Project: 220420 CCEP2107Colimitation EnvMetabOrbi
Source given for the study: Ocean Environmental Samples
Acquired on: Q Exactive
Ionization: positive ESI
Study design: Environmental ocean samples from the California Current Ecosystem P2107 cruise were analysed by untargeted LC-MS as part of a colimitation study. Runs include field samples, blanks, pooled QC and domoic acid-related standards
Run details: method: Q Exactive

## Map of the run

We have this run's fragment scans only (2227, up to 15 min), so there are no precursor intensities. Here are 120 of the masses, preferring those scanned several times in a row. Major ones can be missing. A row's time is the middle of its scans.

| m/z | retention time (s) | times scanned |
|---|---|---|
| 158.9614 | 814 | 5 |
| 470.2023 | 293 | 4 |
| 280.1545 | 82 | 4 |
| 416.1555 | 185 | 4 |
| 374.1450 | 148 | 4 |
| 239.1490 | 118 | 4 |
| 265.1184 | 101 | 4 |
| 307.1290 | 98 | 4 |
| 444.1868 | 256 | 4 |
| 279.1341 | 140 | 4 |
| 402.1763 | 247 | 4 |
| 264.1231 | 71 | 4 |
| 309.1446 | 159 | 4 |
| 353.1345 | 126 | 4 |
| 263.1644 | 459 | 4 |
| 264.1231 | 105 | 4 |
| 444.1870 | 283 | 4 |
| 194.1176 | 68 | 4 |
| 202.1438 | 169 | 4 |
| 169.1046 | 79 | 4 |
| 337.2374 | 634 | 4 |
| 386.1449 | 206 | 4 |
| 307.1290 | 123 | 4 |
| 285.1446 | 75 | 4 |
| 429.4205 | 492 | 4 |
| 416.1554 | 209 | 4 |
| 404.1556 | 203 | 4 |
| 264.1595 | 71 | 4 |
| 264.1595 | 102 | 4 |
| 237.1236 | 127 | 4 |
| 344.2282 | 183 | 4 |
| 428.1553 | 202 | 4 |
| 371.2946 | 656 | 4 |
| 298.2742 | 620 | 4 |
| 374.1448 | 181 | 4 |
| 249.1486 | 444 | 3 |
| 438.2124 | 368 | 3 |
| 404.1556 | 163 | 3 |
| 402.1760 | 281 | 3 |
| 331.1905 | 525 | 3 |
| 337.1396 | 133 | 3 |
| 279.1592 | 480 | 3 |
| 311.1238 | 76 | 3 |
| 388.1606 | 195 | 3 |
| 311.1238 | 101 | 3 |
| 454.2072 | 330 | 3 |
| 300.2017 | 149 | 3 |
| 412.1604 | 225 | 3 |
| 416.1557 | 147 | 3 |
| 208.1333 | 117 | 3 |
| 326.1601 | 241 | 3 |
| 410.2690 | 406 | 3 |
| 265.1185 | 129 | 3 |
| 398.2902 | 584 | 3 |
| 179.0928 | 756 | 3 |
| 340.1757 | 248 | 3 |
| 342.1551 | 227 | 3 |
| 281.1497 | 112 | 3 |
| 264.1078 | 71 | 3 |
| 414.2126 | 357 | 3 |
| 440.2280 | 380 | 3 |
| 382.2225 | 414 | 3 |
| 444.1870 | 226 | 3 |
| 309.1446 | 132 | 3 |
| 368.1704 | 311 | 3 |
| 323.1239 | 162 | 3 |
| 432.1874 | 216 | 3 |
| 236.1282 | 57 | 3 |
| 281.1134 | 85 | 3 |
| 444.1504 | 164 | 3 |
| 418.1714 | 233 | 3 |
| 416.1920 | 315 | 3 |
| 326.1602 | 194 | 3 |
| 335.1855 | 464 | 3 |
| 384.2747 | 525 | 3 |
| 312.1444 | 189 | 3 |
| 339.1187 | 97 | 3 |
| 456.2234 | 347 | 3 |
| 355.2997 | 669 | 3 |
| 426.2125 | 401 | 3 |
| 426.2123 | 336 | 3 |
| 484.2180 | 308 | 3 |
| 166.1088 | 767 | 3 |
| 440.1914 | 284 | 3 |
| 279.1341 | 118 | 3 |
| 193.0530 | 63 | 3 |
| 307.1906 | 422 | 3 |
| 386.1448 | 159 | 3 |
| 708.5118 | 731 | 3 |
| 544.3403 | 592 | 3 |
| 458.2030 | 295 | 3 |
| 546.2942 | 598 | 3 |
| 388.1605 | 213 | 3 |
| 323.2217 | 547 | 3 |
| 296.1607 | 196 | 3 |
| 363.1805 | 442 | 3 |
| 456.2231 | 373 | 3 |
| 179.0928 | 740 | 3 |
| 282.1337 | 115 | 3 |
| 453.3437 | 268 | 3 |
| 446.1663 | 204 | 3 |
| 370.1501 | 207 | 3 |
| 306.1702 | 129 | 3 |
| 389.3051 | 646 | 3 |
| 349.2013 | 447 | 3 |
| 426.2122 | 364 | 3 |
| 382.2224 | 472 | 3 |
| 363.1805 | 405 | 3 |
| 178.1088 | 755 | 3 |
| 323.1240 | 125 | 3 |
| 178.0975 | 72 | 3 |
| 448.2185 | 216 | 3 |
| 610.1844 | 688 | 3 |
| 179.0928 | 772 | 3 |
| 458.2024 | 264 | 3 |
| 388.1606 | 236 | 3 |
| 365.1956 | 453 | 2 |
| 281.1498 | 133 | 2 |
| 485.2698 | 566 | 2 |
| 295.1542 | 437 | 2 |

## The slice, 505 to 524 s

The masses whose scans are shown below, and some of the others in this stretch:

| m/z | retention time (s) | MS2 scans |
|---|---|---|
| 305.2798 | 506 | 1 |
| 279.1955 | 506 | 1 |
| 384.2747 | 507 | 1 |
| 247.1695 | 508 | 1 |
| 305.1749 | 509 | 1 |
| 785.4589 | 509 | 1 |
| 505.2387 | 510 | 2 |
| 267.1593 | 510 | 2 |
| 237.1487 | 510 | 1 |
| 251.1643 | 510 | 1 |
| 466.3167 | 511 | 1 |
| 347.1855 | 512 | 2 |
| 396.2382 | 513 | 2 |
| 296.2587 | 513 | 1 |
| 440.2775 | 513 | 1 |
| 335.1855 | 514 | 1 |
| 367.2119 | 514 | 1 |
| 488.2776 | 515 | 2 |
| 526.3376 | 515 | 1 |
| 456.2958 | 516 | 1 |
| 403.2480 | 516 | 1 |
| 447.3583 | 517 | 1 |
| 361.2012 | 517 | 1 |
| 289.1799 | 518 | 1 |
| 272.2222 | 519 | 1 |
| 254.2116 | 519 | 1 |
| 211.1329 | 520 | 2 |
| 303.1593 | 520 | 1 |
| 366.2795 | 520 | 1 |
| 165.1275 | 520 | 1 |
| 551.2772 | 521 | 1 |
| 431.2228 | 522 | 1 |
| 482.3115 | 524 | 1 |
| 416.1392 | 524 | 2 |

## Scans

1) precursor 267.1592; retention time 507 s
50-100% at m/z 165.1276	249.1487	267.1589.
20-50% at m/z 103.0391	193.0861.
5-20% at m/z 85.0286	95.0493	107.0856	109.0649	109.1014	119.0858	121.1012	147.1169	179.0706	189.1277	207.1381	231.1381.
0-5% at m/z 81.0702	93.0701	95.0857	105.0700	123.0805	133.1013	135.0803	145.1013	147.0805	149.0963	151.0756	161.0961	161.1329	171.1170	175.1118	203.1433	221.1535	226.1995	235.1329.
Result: Composition C15H23O4+; not identified further.
Assigned peaks: 81.0702 C6H9+; 85.0286 C4H5O2+; 95.0493 C6H7O+; 95.0857 C7H11+; 103.0391 C4H7O3+; 105.0700 C8H9+; 107.0856 C8H11+; 109.0649 C7H9O+; 109.1014 C8H13+; 119.0858 C9H11+; 147.1169 C11H15+; 149.0963 C10H13O+; 151.0756 C9H11O2+; 161.0961 C11H13O+; 161.1329 C12H17+; 165.1276 C11H17O+; 179.0706 C10H11O3+ (loss of C5H12O); 189.1277 C13H17O+ (loss of C2H6O3); 193.0861 C11H13O3+ (loss of C4H10O); 203.1433 C14H19O+ (loss of CH2O2 + H2O); 207.1381 C13H19O2+ (loss of C2H4O2); 221.1535 C14H21O2+ (loss of CH2O2); 231.1381 C15H19O2+ (loss of 2 H2O); 235.1329 C14H19O3+ (loss of CH4O); 249.1487 C15H21O3+ (loss of H2O); 267.1589 C15H23O4+ precursor

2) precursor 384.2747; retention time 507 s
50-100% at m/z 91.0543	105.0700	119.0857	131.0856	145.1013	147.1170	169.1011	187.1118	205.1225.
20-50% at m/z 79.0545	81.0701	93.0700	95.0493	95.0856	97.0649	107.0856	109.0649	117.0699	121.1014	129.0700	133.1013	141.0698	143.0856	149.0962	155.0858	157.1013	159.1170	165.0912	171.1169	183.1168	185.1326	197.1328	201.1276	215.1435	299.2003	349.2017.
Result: Composition C21H38NO5+; not identified further.
Assigned peaks: 79.0545 C6H7+; 81.0701 C6H9+; 91.0543 C7H7+; 93.0700 C7H9+; 95.0493 C6H7O+; 95.0856 C7H11+; 97.0649 C6H9O+; 105.0700 C8H9+; 107.0856 C8H11+; 109.0649 C7H9O+; 117.0699 C9H9+; 119.0857 C9H11+; 129.0700 C10H9+; 131.0856 C10H11+; 141.0698 C11H9+; 143.0856 C11H11+; 147.1170 C11H15+; 149.0962 C10H13O+; 155.0858 C12H11+; 157.1013 C12H13+; 159.1170 C12H15+; 165.0912 C10H13O2+; 169.1011 C13H13+; 171.1169 C13H15+; 183.1168 C14H15+; 185.1326 C14H17+; 187.1118 C13H15O+; 197.1328 C15H17+; 201.1276 C14H17O+; 205.1225 C13H17O2+; 299.2003 C20H27O2+

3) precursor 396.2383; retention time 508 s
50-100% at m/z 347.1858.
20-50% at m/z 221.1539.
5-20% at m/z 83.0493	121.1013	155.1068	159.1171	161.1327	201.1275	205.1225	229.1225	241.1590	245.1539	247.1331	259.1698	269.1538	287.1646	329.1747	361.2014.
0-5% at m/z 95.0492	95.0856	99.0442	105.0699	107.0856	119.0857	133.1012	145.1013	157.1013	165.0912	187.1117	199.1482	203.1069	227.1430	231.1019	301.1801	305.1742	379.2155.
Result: Ion C21H34NO6+, likely [M+NH4]+ of C21H30O6; structure open.
Assigned peaks: 83.0493 C5H7O+; 155.1068 C9H15O2+; 159.1171 C12H15+; 161.1327 C12H17+; 165.0912 C10H13O2+; 199.1482 C15H19+; 201.1275 C14H17O+; 205.1225 C13H17O2+; 221.1539 C14H21O2+; 245.1539 C16H21O2+; 247.1331 C15H19O3+; 259.1698 C17H23O2+; 269.1538 C18H21O2+; 287.1646 C18H23O3+; 329.1747 C20H25O4+; 347.1858 C20H27O5+; 361.2014 C21H29O5+ (loss of H2O + NH3)

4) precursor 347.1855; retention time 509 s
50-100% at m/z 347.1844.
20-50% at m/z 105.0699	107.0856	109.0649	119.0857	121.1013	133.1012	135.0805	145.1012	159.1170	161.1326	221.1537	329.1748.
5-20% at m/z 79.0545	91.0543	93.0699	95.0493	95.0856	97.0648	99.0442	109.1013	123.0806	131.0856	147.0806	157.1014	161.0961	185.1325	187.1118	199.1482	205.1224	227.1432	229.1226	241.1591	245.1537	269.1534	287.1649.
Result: Composition C20H27O5+; not identified further.
Assigned peaks: 79.0545 C6H7+; 91.0543 C7H7+; 93.0699 C7H9+; 95.0493 C6H7O+; 95.0856 C7H11+; 97.0648 C6H9O+; 99.0442 C5H7O2+; 105.0699 C8H9+; 107.0856 C8H11+; 109.0649 C7H9O+; 109.1013 C8H13+; 119.0857 C9H11+; 123.0806 C8H11O+; 131.0856 C10H11+; 135.0805 C9H11O+; 147.0806 C10H11O+; 157.1014 C12H13+; 159.1170 C12H15+; 161.0961 C11H13O+; 161.1326 C12H17+; 185.1325 C14H17+; 187.1118 C13H15O+; 199.1482 C15H19+; 205.1224 C13H17O2+; 221.1537 C14H21O2+; 227.1432 C16H19O+; 229.1226 C15H17O2+; 241.1591 C17H21O+; 245.1537 C16H21O2+; 269.1534 C18H21O2+ (loss of C2H6O3); 287.1649 C18H23O3+ (loss of C2H4O2); 329.1748 C20H25O4+ (loss of H2O); 347.1844 C20H27O5+ precursor

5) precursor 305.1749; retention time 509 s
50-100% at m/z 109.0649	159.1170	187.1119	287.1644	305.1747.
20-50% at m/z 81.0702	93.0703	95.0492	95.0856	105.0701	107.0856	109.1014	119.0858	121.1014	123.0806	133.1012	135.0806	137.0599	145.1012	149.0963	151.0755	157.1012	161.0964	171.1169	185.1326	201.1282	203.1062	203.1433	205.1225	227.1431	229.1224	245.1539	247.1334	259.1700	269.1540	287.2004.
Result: Composition C18H25O4+; not identified further.
Assigned peaks: 81.0702 C6H9+; 93.0703 C7H9+; 95.0492 C6H7O+; 95.0856 C7H11+; 105.0701 C8H9+; 107.0856 C8H11+; 109.0649 C7H9O+; 109.1014 C8H13+; 119.0858 C9H11+; 123.0806 C8H11O+; 135.0806 C9H11O+; 137.0599 C8H9O2+; 149.0963 C10H13O+; 151.0755 C9H11O2+; 157.1012 C12H13+; 159.1170 C12H15+; 161.0964 C11H13O+; 171.1169 C13H15+; 185.1326 C14H17+; 187.1119 C13H15O+; 201.1282 C14H17O+; 203.1062 C13H15O2+; 203.1433 C14H19O+; 205.1225 C13H17O2+; 227.1431 C16H19O+ (loss of C2H6O3); 229.1224 C15H17O2+ (loss of C3H8O2); 245.1539 C16H21O2+ (loss of C2H4O2); 247.1334 C15H19O3+ (loss of C3H6O); 259.1700 C17H23O2+ (loss of CH2O2); 269.1540 C18H21O2+ (loss of 2 H2O); 287.1644 C18H23O3+ (loss of H2O); 305.1747 C18H25O4+ precursor

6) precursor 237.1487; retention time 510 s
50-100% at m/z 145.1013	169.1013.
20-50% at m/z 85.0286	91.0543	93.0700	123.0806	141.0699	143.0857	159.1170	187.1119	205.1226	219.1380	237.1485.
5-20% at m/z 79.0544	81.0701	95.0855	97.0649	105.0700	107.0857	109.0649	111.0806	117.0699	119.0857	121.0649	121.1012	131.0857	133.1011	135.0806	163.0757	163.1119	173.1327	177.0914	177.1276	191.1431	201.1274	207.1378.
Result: Composition C14H21O3+; not identified further.
Assigned peaks: 79.0544 C6H7+; 81.0701 C6H9+; 85.0286 C4H5O2+; 91.0543 C7H7+; 93.0700 C7H9+; 95.0855 C7H11+; 97.0649 C6H9O+; 105.0700 C8H9+; 107.0857 C8H11+; 109.0649 C7H9O+; 111.0806 C7H11O+; 117.0699 C9H9+; 119.0857 C9H11+; 121.0649 C8H9O+; 123.0806 C8H11O+; 131.0857 C10H11+; 135.0806 C9H11O+; 141.0699 C11H9+; 143.0857 C11H11+; 159.1170 C12H15+ (loss of C2H6O3); 163.0757 C10H11O2+ (loss of C4H10O); 163.1119 C11H15O+ (loss of C3H6O2); 169.1013 C13H13+; 173.1327 C13H17+ (loss of CH2O2 + H2O); 177.0914 C11H13O2+ (loss of C3H8O); 177.1276 C12H17O+ (loss of C2H4O2); 187.1119 C13H15O+; 191.1431 C13H19O+ (loss of CH2O2); 201.1274 C14H17O+ (loss of 2 H2O); 205.1226 C13H17O2+ (loss of CH4O); 207.1378 C13H19O2+ (loss of CH2O); 219.1380 C14H19O2+ (loss of H2O); 237.1485 C14H21O3+ precursor

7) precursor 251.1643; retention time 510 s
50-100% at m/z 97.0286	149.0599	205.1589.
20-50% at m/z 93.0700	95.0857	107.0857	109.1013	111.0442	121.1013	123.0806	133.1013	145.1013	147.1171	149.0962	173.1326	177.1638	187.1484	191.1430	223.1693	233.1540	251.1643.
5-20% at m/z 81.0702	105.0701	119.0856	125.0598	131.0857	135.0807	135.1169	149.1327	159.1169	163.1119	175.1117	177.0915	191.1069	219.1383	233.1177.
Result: Ion C15H23O3+, likely [M+H]+ of C15H22O3; structure open.
Assigned peaks: 81.0702 C6H9+; 93.0700 C7H9+; 95.0857 C7H11+; 97.0286 C5H5O2+; 105.0701 C8H9+; 107.0857 C8H11+; 109.1013 C8H13+; 111.0442 C6H7O2+; 119.0856 C9H11+; 123.0806 C8H11O+; 125.0598 C7H9O2+; 131.0857 C10H11+; 135.0807 C9H11O+; 135.1169 C10H15+; 147.1171 C11H15+; 149.0599 C9H9O2+; 149.0962 C10H13O+; 149.1327 C11H17+; 159.1169 C12H15+ (loss of C3H8O3); 163.1119 C11H15O+ (loss of C4H8O2); 173.1326 C13H17+ (loss of C2H6O3); 175.1117 C12H15O+ (loss of C3H8O2); 177.0915 C11H13O2+ (loss of C4H10O); 177.1638 C13H21+ (loss of C2H2O3); 187.1484 C14H19+ (loss of CH2O2 + H2O); 191.1069 C12H15O2+ (loss of C3H8O); 191.1430 C13H19O+ (loss of C2H4O2); 205.1589 C14H21O+ (loss of CH2O2); 219.1383 C14H19O2+ (loss of CH4O); 223.1693 C14H23O2+ (loss of CO); 233.1540 C15H21O2+ (loss of H2O); 251.1643 C15H23O3+ precursor

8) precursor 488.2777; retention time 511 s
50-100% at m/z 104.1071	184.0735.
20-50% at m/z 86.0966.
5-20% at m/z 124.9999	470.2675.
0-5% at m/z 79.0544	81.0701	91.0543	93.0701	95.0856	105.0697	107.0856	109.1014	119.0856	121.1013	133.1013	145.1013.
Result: LPC 16:4, C24H42NO7P, [M+H]+; lysophosphatidylcholine by its class-specific fragments.
Assigned peaks: 86.0966 C5H12N+; 104.1071 C5H14NO+; 124.9999 C2H6O4P+; 184.0735 C5H15NO4P+; 470.2675 C24H41NO6P+ (loss of H2O)

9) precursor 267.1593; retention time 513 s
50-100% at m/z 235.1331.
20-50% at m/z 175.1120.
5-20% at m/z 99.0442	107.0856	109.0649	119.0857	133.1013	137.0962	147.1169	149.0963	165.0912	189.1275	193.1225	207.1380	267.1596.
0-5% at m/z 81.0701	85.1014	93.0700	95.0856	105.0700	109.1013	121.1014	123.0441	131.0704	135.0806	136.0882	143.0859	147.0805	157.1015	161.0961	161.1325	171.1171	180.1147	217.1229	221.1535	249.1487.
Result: Ion C15H23O4+, likely [M+H]+ of C15H22O4; structure open.
Assigned peaks: 99.0442 C5H7O2+; 105.0700 C8H9+; 107.0856 C8H11+; 109.0649 C7H9O+; 119.0857 C9H11+; 137.0962 C9H13O+; 147.1169 C11H15+; 149.0963 C10H13O+; 161.1325 C12H17+; 165.0912 C10H13O2+; 171.1171 C13H15+; 175.1120 C12H15O+ (loss of C3H8O3); 189.1275 C13H17O+ (loss of C2H6O3); 193.1225 C12H17O2+ (loss of C3H6O2); 207.1380 C13H19O2+ (loss of C2H4O2); 235.1331 C14H19O3+ (loss of CH4O); 249.1487 C15H21O3+ (loss of H2O); 267.1596 C15H23O4+ precursor

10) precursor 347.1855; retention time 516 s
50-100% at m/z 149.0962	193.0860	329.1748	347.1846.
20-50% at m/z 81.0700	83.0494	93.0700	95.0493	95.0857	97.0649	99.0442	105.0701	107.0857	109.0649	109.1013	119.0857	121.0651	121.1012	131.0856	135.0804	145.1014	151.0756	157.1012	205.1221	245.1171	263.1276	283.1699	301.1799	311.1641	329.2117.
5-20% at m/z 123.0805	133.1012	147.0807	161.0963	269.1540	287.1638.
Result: Composition C20H27O5+; not identified further.
Assigned peaks: 81.0700 C6H9+; 83.0494 C5H7O+; 93.0700 C7H9+; 95.0493 C6H7O+; 95.0857 C7H11+; 97.0649 C6H9O+; 99.0442 C5H7O2+; 105.0701 C8H9+; 107.0857 C8H11+; 109.0649 C7H9O+; 109.1013 C8H13+; 119.0857 C9H11+; 121.0651 C8H9O+; 123.0805 C8H11O+; 131.0856 C10H11+; 135.0804 C9H11O+; 147.0807 C10H11O+; 149.0962 C10H13O+; 151.0756 C9H11O2+; 157.1012 C12H13+; 161.0963 C11H13O+; 193.0860 C11H13O3+; 205.1221 C13H17O2+; 245.1171 C15H17O3+; 263.1276 C15H19O4+ (loss of C5H8O); 269.1540 C18H21O2+ (loss of C2H6O3); 283.1699 C19H23O2+ (loss of CH2O2 + H2O); 287.1638 C18H23O3+ (loss of C2H4O2); 301.1799 C19H25O3+ (loss of CH2O2); 311.1641 C20H23O3+ (loss of 2 H2O); 329.1748 C20H25O4+ (loss of H2O); 347.1846 C20H27O5+ precursor

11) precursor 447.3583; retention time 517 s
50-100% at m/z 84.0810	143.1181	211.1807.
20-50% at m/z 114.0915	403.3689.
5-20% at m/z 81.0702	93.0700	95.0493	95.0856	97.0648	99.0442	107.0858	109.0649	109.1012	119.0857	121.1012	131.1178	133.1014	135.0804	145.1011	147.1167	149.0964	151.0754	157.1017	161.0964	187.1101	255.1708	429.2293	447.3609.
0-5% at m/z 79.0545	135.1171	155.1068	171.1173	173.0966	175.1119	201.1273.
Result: Ion C27H47N2O3+, likely [M+H]+ of C27H46N2O3; structure open.
Assigned peaks: 79.0545 C6H7+; 81.0702 C6H9+; 84.0810 C5H10N+; 93.0700 C7H9+; 95.0493 C6H7O+; 95.0856 C7H11+; 97.0648 C6H9O+; 99.0442 C5H7O2+; 107.0858 C8H11+; 109.0649 C7H9O+; 109.1012 C8H13+; 114.0915 C6H12NO+; 119.0857 C9H11+; 131.1178 C6H15N2O+; 135.0804 C9H11O+; 135.1171 C10H15+; 143.1181 C7H15N2O+; 147.1167 C11H15+; 149.0964 C10H13O+; 151.0754 C9H11O2+; 155.1068 C9H15O2+; 157.1017 C12H13+; 161.0964 C11H13O+; 171.1173 C13H15+; 173.0966 C12H13O+; 175.1119 C12H15O+; 201.1273 C14H17O+; 211.1807 C12H23N2O+; 255.1708 C13H23N2O3+; 403.3689 C26H47N2O+ (loss of CO2); 447.3609 C27H47N2O3+ precursor

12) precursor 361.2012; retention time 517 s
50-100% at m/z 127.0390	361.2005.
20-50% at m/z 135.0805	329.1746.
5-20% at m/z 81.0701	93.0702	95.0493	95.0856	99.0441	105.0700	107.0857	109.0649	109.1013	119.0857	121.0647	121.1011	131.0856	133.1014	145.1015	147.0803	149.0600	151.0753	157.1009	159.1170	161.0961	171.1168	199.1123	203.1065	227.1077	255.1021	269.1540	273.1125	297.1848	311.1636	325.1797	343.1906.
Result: Ion C21H29O5+, likely [M+H]+ of C21H28O5; structure open.
Assigned peaks: 81.0701 C6H9+; 93.0702 C7H9+; 95.0493 C6H7O+; 95.0856 C7H11+; 99.0441 C5H7O2+; 105.0700 C8H9+; 107.0857 C8H11+; 109.0649 C7H9O+; 109.1013 C8H13+; 119.0857 C9H11+; 121.0647 C8H9O+; 127.0390 C6H7O3+; 131.0856 C10H11+; 135.0805 C9H11O+; 147.0803 C10H11O+; 149.0600 C9H9O2+; 151.0753 C9H11O2+; 157.1009 C12H13+; 159.1170 C12H15+; 161.0961 C11H13O+; 171.1168 C13H15+; 199.1123 C14H15O+; 203.1065 C13H15O2+; 227.1077 C15H15O2+; 269.1540 C18H21O2+ (loss of C3H8O3); 273.1125 C16H17O4+ (loss of C5H12O); 297.1848 C20H25O2+ (loss of CH2O2 + H2O); 311.1636 C20H23O3+; 325.1797 C21H25O3+ (loss of 2 H2O); 329.1746 C20H25O4+ (loss of CH4O); 343.1906 C21H27O4+ (loss of H2O); 361.2005 C21H29O5+ precursor

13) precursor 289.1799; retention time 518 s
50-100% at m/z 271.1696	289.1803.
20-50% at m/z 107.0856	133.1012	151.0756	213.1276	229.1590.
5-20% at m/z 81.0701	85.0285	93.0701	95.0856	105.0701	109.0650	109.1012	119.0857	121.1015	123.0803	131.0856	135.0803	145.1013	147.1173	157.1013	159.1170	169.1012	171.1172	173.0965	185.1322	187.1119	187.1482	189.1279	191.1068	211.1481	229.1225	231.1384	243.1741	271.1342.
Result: Composition C18H25O3+; not identified further.
Assigned peaks: 81.0701 C6H9+; 85.0285 C4H5O2+; 93.0701 C7H9+; 95.0856 C7H11+; 105.0701 C8H9+; 107.0856 C8H11+; 109.0650 C7H9O+; 109.1012 C8H13+; 119.0857 C9H11+; 123.0803 C8H11O+; 131.0856 C10H11+; 135.0803 C9H11O+; 147.1173 C11H15+; 151.0756 C9H11O2+; 157.1013 C12H13+; 159.1170 C12H15+; 169.1012 C13H13+; 171.1172 C13H15+; 173.0965 C12H13O+; 185.1322 C14H17+; 187.1119 C13H15O+; 187.1482 C14H19+; 189.1279 C13H17O+; 191.1068 C12H15O2+ (loss of C6H10O); 211.1481 C16H19+ (loss of C2H6O3); 213.1276 C15H17O+ (loss of C3H8O2); 229.1225 C15H17O2+ (loss of C3H8O); 229.1590 C16H21O+ (loss of C2H4O2); 231.1384 C15H19O2+ (loss of C3H6O); 243.1741 C17H23O+ (loss of CH2O2); 271.1696 C18H23O2+ (loss of H2O); 289.1803 C18H25O3+ precursor

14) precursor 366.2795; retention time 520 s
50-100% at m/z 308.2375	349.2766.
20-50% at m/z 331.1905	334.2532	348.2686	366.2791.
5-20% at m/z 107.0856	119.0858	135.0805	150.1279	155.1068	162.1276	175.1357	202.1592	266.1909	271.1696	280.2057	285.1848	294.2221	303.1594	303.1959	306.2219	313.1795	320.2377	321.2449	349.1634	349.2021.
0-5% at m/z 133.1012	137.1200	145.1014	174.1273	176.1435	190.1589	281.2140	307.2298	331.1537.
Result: Ion C25H36NO+, likely [M+H]+ of C25H35NO; structure open.
Chance of each structure for C25H35NO [M+H]+: CC1=C2CC34CCC(C)C2(CC1)C3(C)CC#CCC1CCCC12C[N+]2([O-])C4 (in silico), p=0.13; none of these, p=0.87
Assigned peaks: 107.0856 C8H11+; 119.0858 C9H11+; 135.0805 C9H11O+; 150.1279 C10H16N+; 162.1276 C11H16N+; 190.1589 C13H20N+; 202.1592 C14H20N+; 266.1909 C19H24N+; 280.2057 C20H26N+ (loss of C5H10O); 294.2221 C21H28N+ (loss of C4H8O); 306.2219 C22H28N+ (loss of C3H8O); 308.2375 C22H30N+ (loss of C3H6O); 320.2377 C23H30N+ (loss of C2H6O); 321.2449 C23H31N+•; 334.2532 C24H32N+ (loss of CH4O); 348.2686 C25H34N+ (loss of H2O); 349.2766 C25H35N+•; 366.2791 C25H36NO+ precursor

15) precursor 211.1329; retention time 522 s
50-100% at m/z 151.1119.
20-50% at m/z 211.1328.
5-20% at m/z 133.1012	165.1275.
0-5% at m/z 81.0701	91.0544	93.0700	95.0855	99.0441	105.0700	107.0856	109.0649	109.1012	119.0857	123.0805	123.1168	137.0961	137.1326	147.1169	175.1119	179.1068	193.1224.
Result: Ion C12H19O3+, likely [M+H]+ of C12H18O3; structure open.
Chance of each structure for C12H18O3 [M+H]+: Jasmonic acid, CCC=CCC1C(=O)CCC1CC(=O)O, p=0.21; CCCc1oc(CCC(=O)O)c(C)c1C (in silico), p=0.09; none of these, p=0.70
Assigned peaks: 151.1119 C10H15O+ (loss of C2H4O2); 165.1275 C11H17O+ (loss of CH2O2); 193.1224 C12H17O2+ (loss of H2O); 211.1328 C12H19O3+ precursor

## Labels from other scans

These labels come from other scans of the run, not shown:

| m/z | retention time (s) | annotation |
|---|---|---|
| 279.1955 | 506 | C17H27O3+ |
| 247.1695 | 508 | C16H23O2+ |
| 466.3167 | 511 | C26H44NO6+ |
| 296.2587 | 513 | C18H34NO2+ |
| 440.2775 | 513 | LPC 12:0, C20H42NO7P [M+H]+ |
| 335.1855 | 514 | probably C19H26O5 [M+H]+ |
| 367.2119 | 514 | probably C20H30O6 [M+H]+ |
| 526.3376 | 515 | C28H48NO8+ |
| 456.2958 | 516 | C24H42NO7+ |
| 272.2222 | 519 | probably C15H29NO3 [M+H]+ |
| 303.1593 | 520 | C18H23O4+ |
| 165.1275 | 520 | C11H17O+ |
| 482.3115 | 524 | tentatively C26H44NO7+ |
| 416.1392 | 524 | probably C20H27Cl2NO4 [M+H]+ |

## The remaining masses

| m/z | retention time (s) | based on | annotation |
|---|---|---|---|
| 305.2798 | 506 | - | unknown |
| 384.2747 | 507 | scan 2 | C21H38NO5+ |
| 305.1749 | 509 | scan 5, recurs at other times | C18H25O4+ (perhaps background, or a peak's tail) |
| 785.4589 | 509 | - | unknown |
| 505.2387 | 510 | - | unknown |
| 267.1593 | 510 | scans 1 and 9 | probably C15H22O4 [M+H]+ |
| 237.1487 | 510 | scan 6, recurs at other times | C14H21O3+ (perhaps background, or a peak's tail) |
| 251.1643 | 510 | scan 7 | probably C15H22O3 [M+H]+ |
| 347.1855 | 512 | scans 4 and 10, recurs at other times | C20H27O5+ (perhaps background, or a peak's tail) |
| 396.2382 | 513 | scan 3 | probably C21H30O6 [M+NH4]+ |
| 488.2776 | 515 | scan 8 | LPC 16:4, C24H42NO7P [M+H]+ |
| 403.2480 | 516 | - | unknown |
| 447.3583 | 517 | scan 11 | probably C27H46N2O3 [M+H]+ |
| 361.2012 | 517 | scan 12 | probably C21H28O5 [M+H]+ |
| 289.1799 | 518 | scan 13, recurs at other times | C18H25O3+ (perhaps background, or a peak's tail) |
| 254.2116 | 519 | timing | probably [M+H-H2O]+ of the molecule that gives 272.2222 (C15H29NO3) |
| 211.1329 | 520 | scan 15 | probably C12H18O3 [M+H]+ |
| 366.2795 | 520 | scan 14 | probably C25H35NO [M+H]+ |
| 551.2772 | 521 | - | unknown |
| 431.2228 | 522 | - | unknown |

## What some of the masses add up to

- At 519 s, 2 masses probably come from one molecule, C15H29NO3: 272.2222 [M+H]+ and 254.2116 [M+H-H2O]+.